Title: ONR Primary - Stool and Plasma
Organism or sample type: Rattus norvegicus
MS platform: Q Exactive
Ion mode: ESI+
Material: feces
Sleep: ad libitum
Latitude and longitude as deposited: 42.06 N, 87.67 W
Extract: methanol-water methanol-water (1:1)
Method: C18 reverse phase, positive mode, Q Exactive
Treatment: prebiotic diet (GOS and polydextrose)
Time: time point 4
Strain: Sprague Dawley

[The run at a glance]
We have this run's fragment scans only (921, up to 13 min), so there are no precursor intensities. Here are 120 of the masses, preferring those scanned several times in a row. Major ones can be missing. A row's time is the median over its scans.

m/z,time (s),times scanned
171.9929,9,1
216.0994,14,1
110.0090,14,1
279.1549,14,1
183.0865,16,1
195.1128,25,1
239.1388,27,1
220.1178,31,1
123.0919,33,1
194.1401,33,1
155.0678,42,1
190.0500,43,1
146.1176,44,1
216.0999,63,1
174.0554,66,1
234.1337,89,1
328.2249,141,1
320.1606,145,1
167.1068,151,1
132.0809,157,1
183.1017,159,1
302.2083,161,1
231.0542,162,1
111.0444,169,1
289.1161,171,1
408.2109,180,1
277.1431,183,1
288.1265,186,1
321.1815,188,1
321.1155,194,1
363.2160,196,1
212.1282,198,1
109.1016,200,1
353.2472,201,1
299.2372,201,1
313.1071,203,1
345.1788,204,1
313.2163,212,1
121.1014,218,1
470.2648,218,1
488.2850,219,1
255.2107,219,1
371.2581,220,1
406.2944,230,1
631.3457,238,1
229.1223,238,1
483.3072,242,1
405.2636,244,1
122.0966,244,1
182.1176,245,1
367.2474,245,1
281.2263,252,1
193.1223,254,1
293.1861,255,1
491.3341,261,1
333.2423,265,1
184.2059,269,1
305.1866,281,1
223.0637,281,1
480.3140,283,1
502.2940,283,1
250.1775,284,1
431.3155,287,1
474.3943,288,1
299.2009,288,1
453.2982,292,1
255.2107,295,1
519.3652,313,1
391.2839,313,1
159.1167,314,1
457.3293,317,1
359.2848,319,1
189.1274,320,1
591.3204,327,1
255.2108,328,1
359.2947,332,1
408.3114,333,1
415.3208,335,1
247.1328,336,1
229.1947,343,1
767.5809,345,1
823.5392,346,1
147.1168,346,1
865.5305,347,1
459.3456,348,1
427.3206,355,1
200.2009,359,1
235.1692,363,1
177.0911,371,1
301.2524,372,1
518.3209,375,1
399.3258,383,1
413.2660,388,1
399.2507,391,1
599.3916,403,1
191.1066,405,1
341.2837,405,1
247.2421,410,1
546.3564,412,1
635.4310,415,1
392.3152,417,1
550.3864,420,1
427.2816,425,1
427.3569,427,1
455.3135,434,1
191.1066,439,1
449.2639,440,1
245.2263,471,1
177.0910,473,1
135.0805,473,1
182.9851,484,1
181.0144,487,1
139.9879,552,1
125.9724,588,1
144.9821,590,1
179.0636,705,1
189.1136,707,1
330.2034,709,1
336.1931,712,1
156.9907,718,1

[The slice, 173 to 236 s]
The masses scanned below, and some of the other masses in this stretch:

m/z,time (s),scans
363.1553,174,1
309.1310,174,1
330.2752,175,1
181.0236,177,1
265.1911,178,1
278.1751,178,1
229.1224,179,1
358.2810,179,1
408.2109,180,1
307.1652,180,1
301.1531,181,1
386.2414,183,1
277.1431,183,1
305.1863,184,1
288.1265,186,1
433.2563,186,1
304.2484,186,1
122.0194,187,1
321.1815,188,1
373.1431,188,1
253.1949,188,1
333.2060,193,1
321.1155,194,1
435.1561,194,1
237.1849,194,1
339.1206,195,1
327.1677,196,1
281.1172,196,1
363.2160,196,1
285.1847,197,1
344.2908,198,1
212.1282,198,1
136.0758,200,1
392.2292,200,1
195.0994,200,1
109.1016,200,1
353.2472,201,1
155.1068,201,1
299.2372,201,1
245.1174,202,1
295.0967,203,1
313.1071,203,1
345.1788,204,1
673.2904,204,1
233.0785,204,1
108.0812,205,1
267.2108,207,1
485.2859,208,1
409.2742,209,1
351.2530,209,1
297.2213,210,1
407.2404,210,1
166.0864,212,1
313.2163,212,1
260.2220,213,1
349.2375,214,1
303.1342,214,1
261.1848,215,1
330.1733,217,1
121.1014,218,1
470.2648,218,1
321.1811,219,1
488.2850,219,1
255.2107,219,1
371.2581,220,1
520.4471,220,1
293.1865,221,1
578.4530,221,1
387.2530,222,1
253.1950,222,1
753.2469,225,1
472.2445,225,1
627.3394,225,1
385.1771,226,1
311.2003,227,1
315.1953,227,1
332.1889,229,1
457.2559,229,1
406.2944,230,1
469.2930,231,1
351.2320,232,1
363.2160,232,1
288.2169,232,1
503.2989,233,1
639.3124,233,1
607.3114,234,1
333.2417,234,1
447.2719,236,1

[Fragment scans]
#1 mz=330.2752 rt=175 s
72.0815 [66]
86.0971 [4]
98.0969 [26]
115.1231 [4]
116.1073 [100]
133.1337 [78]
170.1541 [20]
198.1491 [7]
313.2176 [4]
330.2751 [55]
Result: Ion C17H36N3O3+, likely [M+H]+ of C17H35N3O3; structure open. Confidence 0.74.
Assigned peaks:
- 72.0815: C4H10N+
- 86.0971: C5H12N+
- 98.0969: C6H12N+
- 115.1231: C6H15N2+
- 116.1073: C6H14NO+
- 133.1337: C6H17N2O+ loss of C11H19NO2
- 170.1541: C10H20NO+ loss of C7H16N2O2
- 198.1491: C11H20NO2+ loss of C6H16N2O
- 330.2751: C17H36N3O3+ precursor

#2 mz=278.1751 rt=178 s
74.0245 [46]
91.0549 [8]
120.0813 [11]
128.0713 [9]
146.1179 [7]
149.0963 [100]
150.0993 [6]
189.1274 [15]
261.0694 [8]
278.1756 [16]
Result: Ion formula C16H24NO3+; adduct and structure open. Confidence 0.99.
Assigned peaks:
- 74.0245: C2H4NO2+
- 91.0549: C7H7+ loss of C9H17NO3
- 120.0813: C8H10N+ loss of C8H14O3
- 128.0713: C6H10NO2+ loss of C10H14O
- 146.1179: C7H16NO2+ loss of C9H8O
- 149.0963: C10H13O+ loss of C6H11NO2
- 189.1274: C13H17O+ loss of C3H7NO2
- 278.1756: C16H24NO3+ precursor

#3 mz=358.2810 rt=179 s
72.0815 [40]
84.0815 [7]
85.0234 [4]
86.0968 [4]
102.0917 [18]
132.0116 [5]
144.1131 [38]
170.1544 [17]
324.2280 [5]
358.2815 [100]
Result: Small ions: 144.1131 C6H14N3O+, 102.0917 C5H12NO+, 86.0968 C5H12N+, 84.0815 C5H10N+. Commonly read as 84.0815 (lysine or pipecolate immonium), though other structures fit. No formula scored well. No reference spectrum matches.

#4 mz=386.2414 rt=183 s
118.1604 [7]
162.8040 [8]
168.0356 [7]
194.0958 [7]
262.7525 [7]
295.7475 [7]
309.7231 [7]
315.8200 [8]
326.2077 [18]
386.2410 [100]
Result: Ion formula C20H33N3NaO3+; adduct and structure open. Another ion of the same compound would help confirm this.

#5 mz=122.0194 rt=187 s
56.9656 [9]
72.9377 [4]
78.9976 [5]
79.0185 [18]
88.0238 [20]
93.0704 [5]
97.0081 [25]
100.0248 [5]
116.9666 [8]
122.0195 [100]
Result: Likely inorganic or metal-containing ion. This scan alone may not settle the call. Confidence 0.78.

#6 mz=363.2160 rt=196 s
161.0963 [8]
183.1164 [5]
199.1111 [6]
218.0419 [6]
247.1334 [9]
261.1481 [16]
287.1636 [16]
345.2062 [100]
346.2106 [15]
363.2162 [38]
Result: Ion C21H31O5+, likely [M+H]+ of C21H30O5; structure open. Confidence 0.89.
Assigned peaks:
- 161.0963: C11H13O+
- 183.1164: C14H15+ loss of C7H16O5
- 247.1334: C15H19O3+ loss of C6H12O2
- 345.2062: C21H29O4+ loss of H2O
- 363.2162: C21H31O5+ precursor
Ranked candidates for C21H30O5 [M+H]+:
- Poststerone, CC(=O)C1CCC2(O)C3=CC(=O)C4CC(O)C(O)CC4(C)C3CCC12C (19%)
- not listed (81%)

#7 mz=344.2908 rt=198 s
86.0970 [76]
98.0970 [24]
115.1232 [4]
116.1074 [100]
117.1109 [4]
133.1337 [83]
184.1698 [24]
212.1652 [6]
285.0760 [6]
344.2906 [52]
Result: Ion C18H38N3O3+, likely [M+H]+ of C18H37N3O3; structure open. Confidence 0.93. Class: Carboxylic acids and derivatives.
Assigned peaks:
- 86.0970: C5H12N+
- 98.0970: C6H12N+
- 116.1074: C6H14NO+
- 133.1337: C6H17N2O+
- 184.1698: C11H22NO+ loss of C7H16N2O2
- 212.1652: C12H22NO2+ loss of C6H16N2O
- 344.2906: C18H38N3O3+ precursor

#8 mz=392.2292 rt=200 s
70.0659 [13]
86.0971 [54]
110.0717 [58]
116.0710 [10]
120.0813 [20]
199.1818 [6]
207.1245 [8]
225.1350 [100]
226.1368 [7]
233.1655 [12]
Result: Formula candidates: C19H30N5O4+ 0.56. If right, neutral C19H29N5O4, [M+H]+. Assuming C19H30N5O4+: fragments: 233.1655 C14H21N2O+, 225.1350 C10H17N4O2+, 207.1245 C10H15N4O+, 199.1818 C11H23N2O+, 120.0813 C8H10N+, 116.0710 C5H10NO2+, 110.0717 C5H8N3+, 86.0971 C5H12N+, 70.0659 C4H8N+. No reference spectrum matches.

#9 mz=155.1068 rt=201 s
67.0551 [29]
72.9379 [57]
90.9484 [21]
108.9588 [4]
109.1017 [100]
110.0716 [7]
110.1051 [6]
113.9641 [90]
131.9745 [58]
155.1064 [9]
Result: Ion C9H15O2+, likely [M+H]+ of C9H14O2; structure open. Some main peaks are unassigned, so the spectrum may be mixed.

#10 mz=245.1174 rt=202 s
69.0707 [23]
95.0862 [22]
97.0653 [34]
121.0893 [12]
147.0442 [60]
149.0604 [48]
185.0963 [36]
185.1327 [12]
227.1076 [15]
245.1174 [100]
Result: Level 4: C15H17O3+.
Assigned peaks:
- 69.0707: C5H9+ loss of C10H8O3
- 95.0862: C7H11+ loss of C8H6O3
- 97.0653: C6H9O+ loss of C9H8O2
- 147.0442: C9H7O2+ loss of C6H10O
- 149.0604: C9H9O2+ loss of C6H8O
- 185.0963: C13H13O+ loss of C2H4O2
- 227.1076: C15H15O2+ loss of H2O
- 245.1174: C15H17O3+ precursor

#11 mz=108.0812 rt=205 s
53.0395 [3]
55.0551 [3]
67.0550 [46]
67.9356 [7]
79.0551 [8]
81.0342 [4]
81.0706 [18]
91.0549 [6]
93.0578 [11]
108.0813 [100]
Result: Ion formula C7H10N+; adduct and structure open. Confidence 1.00.
Assigned peaks:
- 53.0395: C4H5+ loss of C3H5N
- 55.0551: C4H7+ loss of C3H3N
- 67.0550: C5H7+ loss of C2H3N
- 79.0551: C6H7+ loss of CH3N
- 81.0706: C6H9+ loss of HCN
- 91.0549: C7H7+ loss of NH3
- 93.0578: C6H7N+•
- 108.0813: C7H10N+ precursor

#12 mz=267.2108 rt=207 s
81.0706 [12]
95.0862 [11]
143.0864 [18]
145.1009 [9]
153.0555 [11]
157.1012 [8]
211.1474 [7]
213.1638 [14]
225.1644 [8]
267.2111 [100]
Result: Ion formula C20H27+; adduct and structure open. Confidence 1.00. Class: Steroids and steroid derivatives.
Assigned peaks:
- 81.0706: C6H9+ loss of C14H18
- 95.0862: C7H11+ loss of C13H16
- 143.0864: C11H11+ loss of C9H16
- 145.1009: C11H13+ loss of C9H14
- 157.1012: C12H13+ loss of C8H14
- 213.1638: C16H21+ loss of C4H6
- 225.1644: C17H21+ loss of C3H6
- 267.2111: C20H27+ precursor

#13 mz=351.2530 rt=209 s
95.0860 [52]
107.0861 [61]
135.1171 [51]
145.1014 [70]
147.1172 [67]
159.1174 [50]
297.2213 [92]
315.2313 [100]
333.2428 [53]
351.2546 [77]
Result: Ion C21H35O4+, likely [M+H]+ of C21H34O4; structure open. Confidence 0.95. Class: Steroids and steroid derivatives.
Assigned peaks:
- 95.0860: C7H11+
- 107.0861: C8H11+
- 135.1171: C10H15+
- 145.1014: C11H13+
- 147.1172: C11H15+
- 159.1174: C12H15+ loss of C9H20O4
- 297.2213: C21H29O+ loss of 3 H2O
- 333.2428: C21H33O3+ loss of H2O
- 351.2546: C21H35O4+ precursor
Ranked candidates for C21H34O4 [M+H]+:
- 3alpha,20alpha,21-Trihydroxy-5beta-pregnane-11-one, CC12CC(=O)C3C(CCC4CC(O)CCC43C)C1CCC2C(O)CO (30%)
- Pregnanetriolone, CC(O)C1(O)CCC2C3CCC4CC(O)CCC4(C)C3C(=O)CC21C (7%)
- not listed (63%)

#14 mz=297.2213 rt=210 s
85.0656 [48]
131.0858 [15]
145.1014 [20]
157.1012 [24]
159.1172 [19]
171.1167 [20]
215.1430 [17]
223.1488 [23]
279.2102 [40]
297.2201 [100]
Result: Small ions: 171.1167 C13H15+, 159.1172 C12H15+, 157.1012 C12H13+, 145.1014 C11H13+, 131.0858 C10H11+. No formula scored well. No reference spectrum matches.

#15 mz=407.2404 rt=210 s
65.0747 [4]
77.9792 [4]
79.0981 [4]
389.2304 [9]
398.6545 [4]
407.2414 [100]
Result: Ion formula probably C21H36NaO6+.

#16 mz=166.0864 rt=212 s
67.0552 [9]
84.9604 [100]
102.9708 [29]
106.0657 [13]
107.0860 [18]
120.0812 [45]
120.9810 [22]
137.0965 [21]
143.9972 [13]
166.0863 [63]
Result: Ion formula C9H12NO2+; adduct and structure open. Some main peaks are unassigned, so the spectrum may be mixed.

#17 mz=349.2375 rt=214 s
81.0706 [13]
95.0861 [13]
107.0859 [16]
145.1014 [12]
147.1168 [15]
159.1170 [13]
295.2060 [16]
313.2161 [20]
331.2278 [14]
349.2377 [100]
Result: Likely Alfadolone, CC12CC(=O)C3C(CCC4CC(O)CCC43C)C1CCC2C(=O)CO or a close isomer (C21H32O4, [M+H]+). Confidence 0.71. Class: Steroids and steroid derivatives.
Assigned peaks:
- 81.0706: C6H9+
- 95.0861: C7H11+
- 107.0859: C8H11+
- 145.1014: C11H13+
- 147.1168: C11H15+
- 159.1170: C12H15+ loss of C9H18O4
- 295.2060: C21H27O+ loss of 3 H2O
- 313.2161: C21H29O2+ loss of 2 H2O
- 331.2278: C21H31O3+ loss of H2O
- 349.2377: C21H33O4+ precursor
Ranked candidates for C21H32O4 [M+H]+:
- Alfadolone, CC12CC(=O)C3C(CCC4CC(O)CCC43C)C1CCC2C(=O)CO (33%)
- CC1(O)CCC2C(CCC3C2C(=O)CC2(C)C(C(=O)CO)CCC32)C1 (7%)
- CC12CC(=O)C3C(CCC4CC(O)CCC43C)C1CCC2CC(=O)O (7%)
- CC(=O)C1CCC2C3CCC4CC(O)C(O)CC4(C)C3C(=O)CC12C (5%)
- not listed (48%)

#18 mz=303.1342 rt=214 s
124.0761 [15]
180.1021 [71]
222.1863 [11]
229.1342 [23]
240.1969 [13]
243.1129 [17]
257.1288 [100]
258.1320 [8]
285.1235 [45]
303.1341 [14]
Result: Ion C16H19N2O4+, likely [M+H]+ of C16H18N2O4; structure open. Confidence 0.90.
Assigned peaks:
- 124.0761: C7H10NO+ loss of C9H9NO3
- 180.1021: C10H14NO2+ loss of C6H5NO2
- 229.1342: C14H17N2O+ loss of C2H2O3
- 243.1129: C14H15N2O2+ loss of C2H4O2
- 257.1288: C15H17N2O2+ loss of CH2O2
- 285.1235: C16H17N2O3+ loss of H2O
- 303.1341: C16H19N2O4+ precursor
Ranked candidates for C16H18N2O4 [M+H]+:
- C=CC1=C(C)C(=CC2=C(C)C(CCC(=O)O)C(=O)N2)NC1=O (17%)
- not listed (83%)

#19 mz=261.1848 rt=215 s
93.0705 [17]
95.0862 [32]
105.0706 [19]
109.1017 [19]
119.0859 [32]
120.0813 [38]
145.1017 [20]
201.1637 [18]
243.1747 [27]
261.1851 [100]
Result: Losses from the precursor: H2O to 243.1747, C2H4O2 to 201.1637. Small ions: 145.1017 C11H13+, 119.0859 C9H11+, 109.1017 C8H13+, 105.0706 C8H9+, 95.0862 C7H11+, 93.0705 C7H9+. No formula scored well. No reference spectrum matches.

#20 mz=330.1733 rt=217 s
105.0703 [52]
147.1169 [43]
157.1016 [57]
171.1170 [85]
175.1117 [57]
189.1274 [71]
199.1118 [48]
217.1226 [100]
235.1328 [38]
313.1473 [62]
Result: Ion C16H28NO4S+, likely [M+NH4]+ of C16H24O4S; structure open. Confidence 0.71.
Assigned peaks:
- 105.0703: C8H9+
- 147.1169: C11H15+ loss of C5H13NO4S
- 157.1016: C12H13+
- 171.1170: C13H15+
- 175.1117: C12H15O+
- 189.1274: C13H17O+
- 199.1118: C14H15O+
- 217.1226: C14H17O2+
- 235.1328: C14H19O3+
- 313.1473: C16H25O4S+ loss of NH3

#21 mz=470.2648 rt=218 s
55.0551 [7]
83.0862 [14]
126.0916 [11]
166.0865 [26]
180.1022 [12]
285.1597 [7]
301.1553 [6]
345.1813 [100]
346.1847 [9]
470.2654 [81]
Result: Ion formula probably C26H36N3O5+. May be an in-source fragment. Confidence 0.86.
Assigned peaks:
- 55.0551: C4H7+
- 83.0862: C6H11+
- 126.0916: C7H12NO+
- 166.0865: C9H12NO2+
- 180.1022: C10H14NO2+
- 285.1597: C17H21N2O2+ loss of C9H15NO3
- 301.1553: C17H21N2O3+ loss of C9H15NO2
- 345.1813: C19H25N2O4+ loss of C7H11NO
- 470.2654: C26H36N3O5+ precursor

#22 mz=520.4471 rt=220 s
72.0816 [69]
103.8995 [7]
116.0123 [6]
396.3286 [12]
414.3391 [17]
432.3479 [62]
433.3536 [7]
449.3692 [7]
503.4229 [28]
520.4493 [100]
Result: Ion C31H58N3O3+, likely [M+H]+ of C31H57N3O3; structure open. Confidence 0.99. Class: Steroids and steroid derivatives.
Assigned peaks:
- 72.0816: C4H10N+
- 432.3479: C27H46NO3+ loss of C4H12N2
- 503.4229: C31H55N2O3+ loss of NH3
- 520.4493: C31H58N3O3+ precursor
Ranked candidates for C31H57N3O3 [M+H]+:
- CC(CCC(=O)NCCCNCCCCN)C1CCC2C3CC(O)C4CC(O)CCC4(C)C3CCC12C (in silico) (13%)
- CC(CCC(=O)NCCCCNCCCN)C1CCC2C3CCC4CC(O)CCC4(C)C3CC(O)C12C (in silico) (6%)
- CC(CCC(=O)NCCCNCCCCN)C1CCC2C3C(O)CC4CC(O)CCC4(C)C3CCC12C (in silico) (3%)
- not listed (78%)

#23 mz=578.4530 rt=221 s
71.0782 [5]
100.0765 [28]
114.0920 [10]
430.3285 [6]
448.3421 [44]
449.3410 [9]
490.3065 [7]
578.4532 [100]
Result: Ion C33H60N3O5+, likely [M+H]+ of C33H59N3O5; structure open. Confidence 0.85. Class: Steroids and steroid derivatives.
Assigned peaks:
- 100.0765: C5H10NO+
- 114.0920: C6H12NO+
- 430.3285: C22H44N3O5+ loss of C11H16
- 448.3421: C27H46NO4+ loss of C6H14N2O
- 578.4532: C33H60N3O5+ precursor
Ranked candidates for C33H59N3O5 [M+H]+:
- CC(=O)NCCCCNCCCNC(=O)CCC(C)C1CCC2C3C(O)C(O)C4CC(O)CCC4(C)C3CCC12C (47%)
- N-acetyl-spermidine-CA, CC(=O)NCCCCNCCCNC(=O)CCC(C)C1CCC2C3C(O)CC4CC(O)CCC4(C)C3CC(O)C12C (4%)
- not listed (49%)

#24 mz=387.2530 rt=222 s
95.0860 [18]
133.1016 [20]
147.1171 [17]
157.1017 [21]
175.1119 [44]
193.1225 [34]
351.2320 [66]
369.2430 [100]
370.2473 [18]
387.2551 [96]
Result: Level 3: related to the [M+H-H2O]+ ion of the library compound, CC(CCC(=O)O)C1CCC2C3CC(=O)C4CC(O)CCC4(C)C3CCC12C, with +O -H2 (+13.9793 Da). That gives C24H35O4+. The formula is firmer than the structure.
Assigned peaks:
- 95.0860: C7H11+
- 133.1016: C10H13+
- 147.1171: C11H15+
- 157.1017: C12H13+
- 175.1119: C12H15O+
- 351.2320: C24H31O2+ loss of 2 H2O
- 369.2430: C24H33O3+ loss of H2O
- 387.2551: C24H35O4+ precursor

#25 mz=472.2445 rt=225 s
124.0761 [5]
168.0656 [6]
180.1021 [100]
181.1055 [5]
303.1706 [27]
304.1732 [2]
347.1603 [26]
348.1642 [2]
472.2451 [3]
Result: Small ions: 168.0656 C8H10NO3+. Formula candidates: C25H34N3O6+ 0.48. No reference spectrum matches.

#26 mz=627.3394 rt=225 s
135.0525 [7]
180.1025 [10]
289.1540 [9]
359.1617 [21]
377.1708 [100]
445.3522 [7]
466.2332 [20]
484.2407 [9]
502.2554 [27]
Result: Ion formula probably C33H47N4O8+. Confidence 0.63.
Assigned peaks:
- 180.1025: C10H14NO2+
- 359.1617: C19H23N2O5+
- 377.1708: C19H25N2O6+
- 466.2332: C23H34N2O8+•
- 502.2554: C26H36N3O7+ loss of C7H11NO

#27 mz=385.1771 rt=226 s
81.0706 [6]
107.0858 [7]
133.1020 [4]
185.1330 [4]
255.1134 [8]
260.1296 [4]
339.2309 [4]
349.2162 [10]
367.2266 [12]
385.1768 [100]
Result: Small ions: 133.1020 C10H13+, 107.0858 C8H11+, 81.0706 C6H9+. No formula scored well. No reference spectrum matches.

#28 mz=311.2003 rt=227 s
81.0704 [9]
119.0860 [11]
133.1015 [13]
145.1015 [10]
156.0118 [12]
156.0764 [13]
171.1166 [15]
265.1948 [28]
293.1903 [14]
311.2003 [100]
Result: Ion formula C21H27O2+; adduct and structure open. Confidence 0.99.
Assigned peaks:
- 81.0704: C6H9+
- 119.0860: C9H11+ loss of C12H16O2
- 133.1015: C10H13+ loss of C11H14O2
- 145.1015: C11H13+ loss of C10H14O2
- 171.1166: C13H15+ loss of C8H12O2
- 265.1948: C20H25+ loss of CH2O2
- 293.1903: C21H25O+ loss of H2O
- 311.2003: C21H27O2+ precursor

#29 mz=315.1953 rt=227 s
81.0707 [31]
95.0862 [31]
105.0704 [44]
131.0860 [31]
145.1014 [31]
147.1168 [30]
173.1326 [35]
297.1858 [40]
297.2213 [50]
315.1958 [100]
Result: Ion formula C20H27O3+; adduct and structure open. Confidence 1.00.
Assigned peaks:
- 81.0707: C6H9+
- 95.0862: C7H11+
- 105.0704: C8H9+
- 131.0860: C10H11+ loss of C10H16O3
- 145.1014: C11H13+ loss of C9H14O3
- 147.1168: C11H15+ loss of C9H12O3
- 173.1326: C13H17+ loss of C7H10O3
- 297.1858: C20H25O2+ loss of H2O
- 315.1958: C20H27O3+ precursor

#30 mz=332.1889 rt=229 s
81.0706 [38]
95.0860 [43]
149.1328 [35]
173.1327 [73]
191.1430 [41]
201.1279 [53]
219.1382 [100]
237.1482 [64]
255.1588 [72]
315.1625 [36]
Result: Ion formula C16H30NO4S+; adduct and structure open. Confidence 0.90.
Assigned peaks:
- 81.0706: C6H9+
- 95.0860: C7H11+
- 149.1328: C11H17+ loss of C5H13NO4S
- 173.1327: C13H17+
- 191.1430: C13H19O+
- 201.1279: C14H17O+
- 219.1382: C14H19O2+
- 237.1482: C14H21O3+
- 255.1588: C14H23O4+ loss of C2H7NS
- 315.1625: C16H27O4S+ loss of NH3

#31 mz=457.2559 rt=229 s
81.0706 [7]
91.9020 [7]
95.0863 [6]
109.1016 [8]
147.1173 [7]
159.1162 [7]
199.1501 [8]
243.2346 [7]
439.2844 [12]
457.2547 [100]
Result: Ion formula probably C25H38NaO6+. Another ion of the same compound would help confirm this.

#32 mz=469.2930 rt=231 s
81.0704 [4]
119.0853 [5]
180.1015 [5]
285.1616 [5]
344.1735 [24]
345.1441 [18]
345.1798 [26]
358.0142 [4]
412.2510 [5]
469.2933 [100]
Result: Ion formula C27H42NaO5+; adduct and structure open. Another ion of the same compound would help confirm this.

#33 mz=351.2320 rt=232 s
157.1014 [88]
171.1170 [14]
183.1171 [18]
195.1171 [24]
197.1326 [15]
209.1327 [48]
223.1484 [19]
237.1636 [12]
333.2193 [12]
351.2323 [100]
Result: Ion formula C24H31O2+; adduct and structure open. Confidence 0.96.
Assigned peaks:
- 157.1014: C12H13+ loss of C12H18O2
- 171.1170: C13H15+ loss of C11H16O2
- 183.1171: C14H15+ loss of C10H16O2
- 195.1171: C15H15+ loss of C9H16O2
- 197.1326: C15H17+ loss of C9H14O2
- 209.1327: C16H17+ loss of C8H14O2
- 223.1484: C17H19+ loss of C7H12O2
- 237.1636: C18H21+ loss of C6H10O2
- 351.2323: C24H31O2+ precursor

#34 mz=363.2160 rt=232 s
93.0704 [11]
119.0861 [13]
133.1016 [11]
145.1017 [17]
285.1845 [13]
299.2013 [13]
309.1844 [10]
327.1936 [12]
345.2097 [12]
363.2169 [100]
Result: Ion C21H31O5+, likely [M+H]+ of C21H30O5; structure open. Confidence 0.77.
Assigned peaks:
- 93.0704: C7H9+
- 119.0861: C9H11+
- 133.1016: C10H13+
- 145.1017: C11H13+
- 299.2013: C20H27O2+ loss of CH2O2 + H2O
- 363.2169: C21H31O5+ precursor
Ranked candidates for C21H30O5 [M+H]+:
- 17,21-dihydroxy-5beta-pregnane-3,11,20-trione, CC12CCC(=O)CC1CCC1C2C(=O)CC2(C)C1CCC2(O)C(=O)CO (43%)
- CC(=O)C1(O)CCC2C3CCC45OC4OC(=O)CCC5(C)C3CCC21C (6%)
- CC(=O)C1(O)CCC2C3CCC4C(O)C(=O)CCC4(C)C3C(=O)CC21C (4%)
- 5beta-Dihydroaldosterone, CC12CCC(=O)CC1CCC1C2C(O)CC2(C=O)C(C(=O)CO)CCC12 (4%)
- not listed (43%)

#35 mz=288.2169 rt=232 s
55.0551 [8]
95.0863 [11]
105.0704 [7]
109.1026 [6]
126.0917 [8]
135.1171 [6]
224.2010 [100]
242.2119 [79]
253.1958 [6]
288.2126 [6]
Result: Ion formula C15H30NO4+; adduct and structure open. Confidence 1.00. Class: Carboxylic acids and derivatives.
Assigned peaks:
- 55.0551: C4H7+
- 95.0863: C7H11+ loss of C8H19NO4
- 105.0704: C8H9+
- 126.0917: C7H12NO+ loss of C8H18O3
- 135.1171: C10H15+
- 224.2010: C14H26NO+ loss of CH2O2 + H2O
- 242.2119: C14H28NO2+ loss of CH2O2

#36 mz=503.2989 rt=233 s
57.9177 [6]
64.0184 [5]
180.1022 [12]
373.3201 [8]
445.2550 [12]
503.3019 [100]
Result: Ion formula C27H44NaO7+; adduct and structure open. This scan alone may not settle the call.

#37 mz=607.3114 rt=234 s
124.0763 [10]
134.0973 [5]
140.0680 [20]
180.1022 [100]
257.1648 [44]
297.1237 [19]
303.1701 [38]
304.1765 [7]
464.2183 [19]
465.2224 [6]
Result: Ion formula probably C33H43N4O7+. Confidence 0.72.
Assigned peaks:
- 124.0763: C7H10NO+
- 134.0973: C9H12N+
- 180.1022: C10H14NO2+
- 257.1648: C16H21N2O+
- 297.1237: C17H17N2O3+
- 304.1765: C14H26NO6+
- 464.2183: C26H30N3O5+ loss of C7H13NO2

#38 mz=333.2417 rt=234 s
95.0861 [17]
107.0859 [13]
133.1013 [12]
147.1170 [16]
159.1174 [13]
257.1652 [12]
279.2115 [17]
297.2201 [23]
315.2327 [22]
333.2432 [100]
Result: Tentatively Alfaxalone, CC(=O)C1CCC2C3CCC4CC(O)CCC4(C)C3C(=O)CC12C (C21H32O3, [M+H]+). Confidence 0.66.
Assigned peaks:
- 95.0861: C7H11+
- 107.0859: C8H11+
- 133.1013: C10H13+
- 147.1170: C11H15+ loss of C10H18O3
- 159.1174: C12H15+ loss of C9H18O3
- 279.2115: C21H27+ loss of 3 H2O
- 315.2327: C21H31O2+ loss of H2O
- 333.2432: C21H33O3+ precursor
Ranked candidates for C21H32O3 [M+H]+:
- Alfaxalone, CC(=O)C1CCC2C3CCC4CC(O)CCC4(C)C3C(=O)CC12C (66%)
- CC(=O)C1CCC2C3CC(=O)C4CC(O)CCC4(C)C3CCC12C (5%)
- not listed (29%)

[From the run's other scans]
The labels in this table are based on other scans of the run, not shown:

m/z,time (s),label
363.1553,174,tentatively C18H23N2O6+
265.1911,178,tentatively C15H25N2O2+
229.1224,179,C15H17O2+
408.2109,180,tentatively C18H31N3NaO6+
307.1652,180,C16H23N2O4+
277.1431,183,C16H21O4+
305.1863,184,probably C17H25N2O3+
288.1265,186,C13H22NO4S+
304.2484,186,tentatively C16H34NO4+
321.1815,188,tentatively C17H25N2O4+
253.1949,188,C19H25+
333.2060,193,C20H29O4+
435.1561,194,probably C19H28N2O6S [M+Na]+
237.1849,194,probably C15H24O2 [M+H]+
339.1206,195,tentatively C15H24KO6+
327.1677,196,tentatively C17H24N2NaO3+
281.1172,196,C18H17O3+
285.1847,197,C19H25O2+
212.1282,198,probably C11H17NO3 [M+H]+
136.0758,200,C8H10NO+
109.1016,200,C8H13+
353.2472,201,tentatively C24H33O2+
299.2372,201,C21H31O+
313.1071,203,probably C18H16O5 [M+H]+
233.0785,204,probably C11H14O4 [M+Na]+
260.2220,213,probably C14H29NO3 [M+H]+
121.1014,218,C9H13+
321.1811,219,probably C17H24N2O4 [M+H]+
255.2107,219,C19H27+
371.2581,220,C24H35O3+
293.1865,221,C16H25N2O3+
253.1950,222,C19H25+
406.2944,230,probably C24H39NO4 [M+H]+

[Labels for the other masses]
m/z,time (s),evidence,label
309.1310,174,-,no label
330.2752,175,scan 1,probably C17H35N3O3 [M+H]+
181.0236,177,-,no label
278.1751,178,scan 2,C16H24NO3+
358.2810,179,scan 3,no label
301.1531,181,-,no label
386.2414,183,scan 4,probably C20H33N3NaO3+
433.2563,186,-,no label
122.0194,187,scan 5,probably an inorganic or metal-containing ion
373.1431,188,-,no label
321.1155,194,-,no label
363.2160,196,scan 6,probably C21H30O5 [M+H]+
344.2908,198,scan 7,probably C18H37N3O3 [M+H]+
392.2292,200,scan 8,no label
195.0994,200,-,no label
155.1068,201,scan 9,probably C9H14O2 [M+H]+ (the spectrum may be mixed)
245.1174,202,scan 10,C15H17O3+
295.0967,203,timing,probably [M+H-H2O]+ of the molecule that gives 313.1071 (C18H16O5)
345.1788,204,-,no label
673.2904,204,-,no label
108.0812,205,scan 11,C7H10N+
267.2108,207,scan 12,C20H27+
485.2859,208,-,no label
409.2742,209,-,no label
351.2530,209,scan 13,probably C21H34O4 [M+H]+
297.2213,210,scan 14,no label
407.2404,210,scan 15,tentatively C21H36NaO6+
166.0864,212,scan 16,probably C9H12NO2+ (the spectrum may be mixed)
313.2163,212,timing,probably [M+H-2H2O]+ of the molecule that gives 349.2375 (likely Alfadolone or an isomer)
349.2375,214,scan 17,"likely Alfadolone or an isomer, C21H32O4 [M+H]+"
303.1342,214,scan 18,probably C16H18N2O4 [M+H]+
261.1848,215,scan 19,no label
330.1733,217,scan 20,probably C16H24O4S [M+NH4]+
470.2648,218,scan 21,tentatively C26H36N3O5+
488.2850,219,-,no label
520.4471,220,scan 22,probably C31H57N3O3 [M+H]+
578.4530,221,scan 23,probably C33H59N3O5 [M+H]+
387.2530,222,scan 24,C24H35O4+
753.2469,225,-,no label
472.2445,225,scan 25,no label
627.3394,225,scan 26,tentatively C33H47N4O8+
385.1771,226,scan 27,no label
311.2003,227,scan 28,C21H27O2+
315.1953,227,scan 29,C20H27O3+
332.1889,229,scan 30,C16H30NO4S+
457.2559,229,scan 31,tentatively C25H38NaO6+
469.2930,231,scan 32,probably C27H42NaO5+
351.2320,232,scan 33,C24H31O2+
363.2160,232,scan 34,probably C21H30O5 [M+H]+
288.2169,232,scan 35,C15H30NO4+
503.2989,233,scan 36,probably C27H44NaO7+
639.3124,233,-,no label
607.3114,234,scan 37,tentatively C33H43N4O7+
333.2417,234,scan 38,"tentatively Alfaxalone, C21H32O3 [M+H]+"
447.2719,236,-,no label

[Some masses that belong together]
- At 203 s, 2 masses probably come from one molecule, C18H16O5: 313.1071 [M+H]+ and 295.0967 [M+H-H2O]+.
- At 214 s, 2 masses probably come from one molecule, likely Alfadolone or an isomer (C21H32O4): 349.2375 [M+H]+ and 313.2163 [M+H-2H2O]+.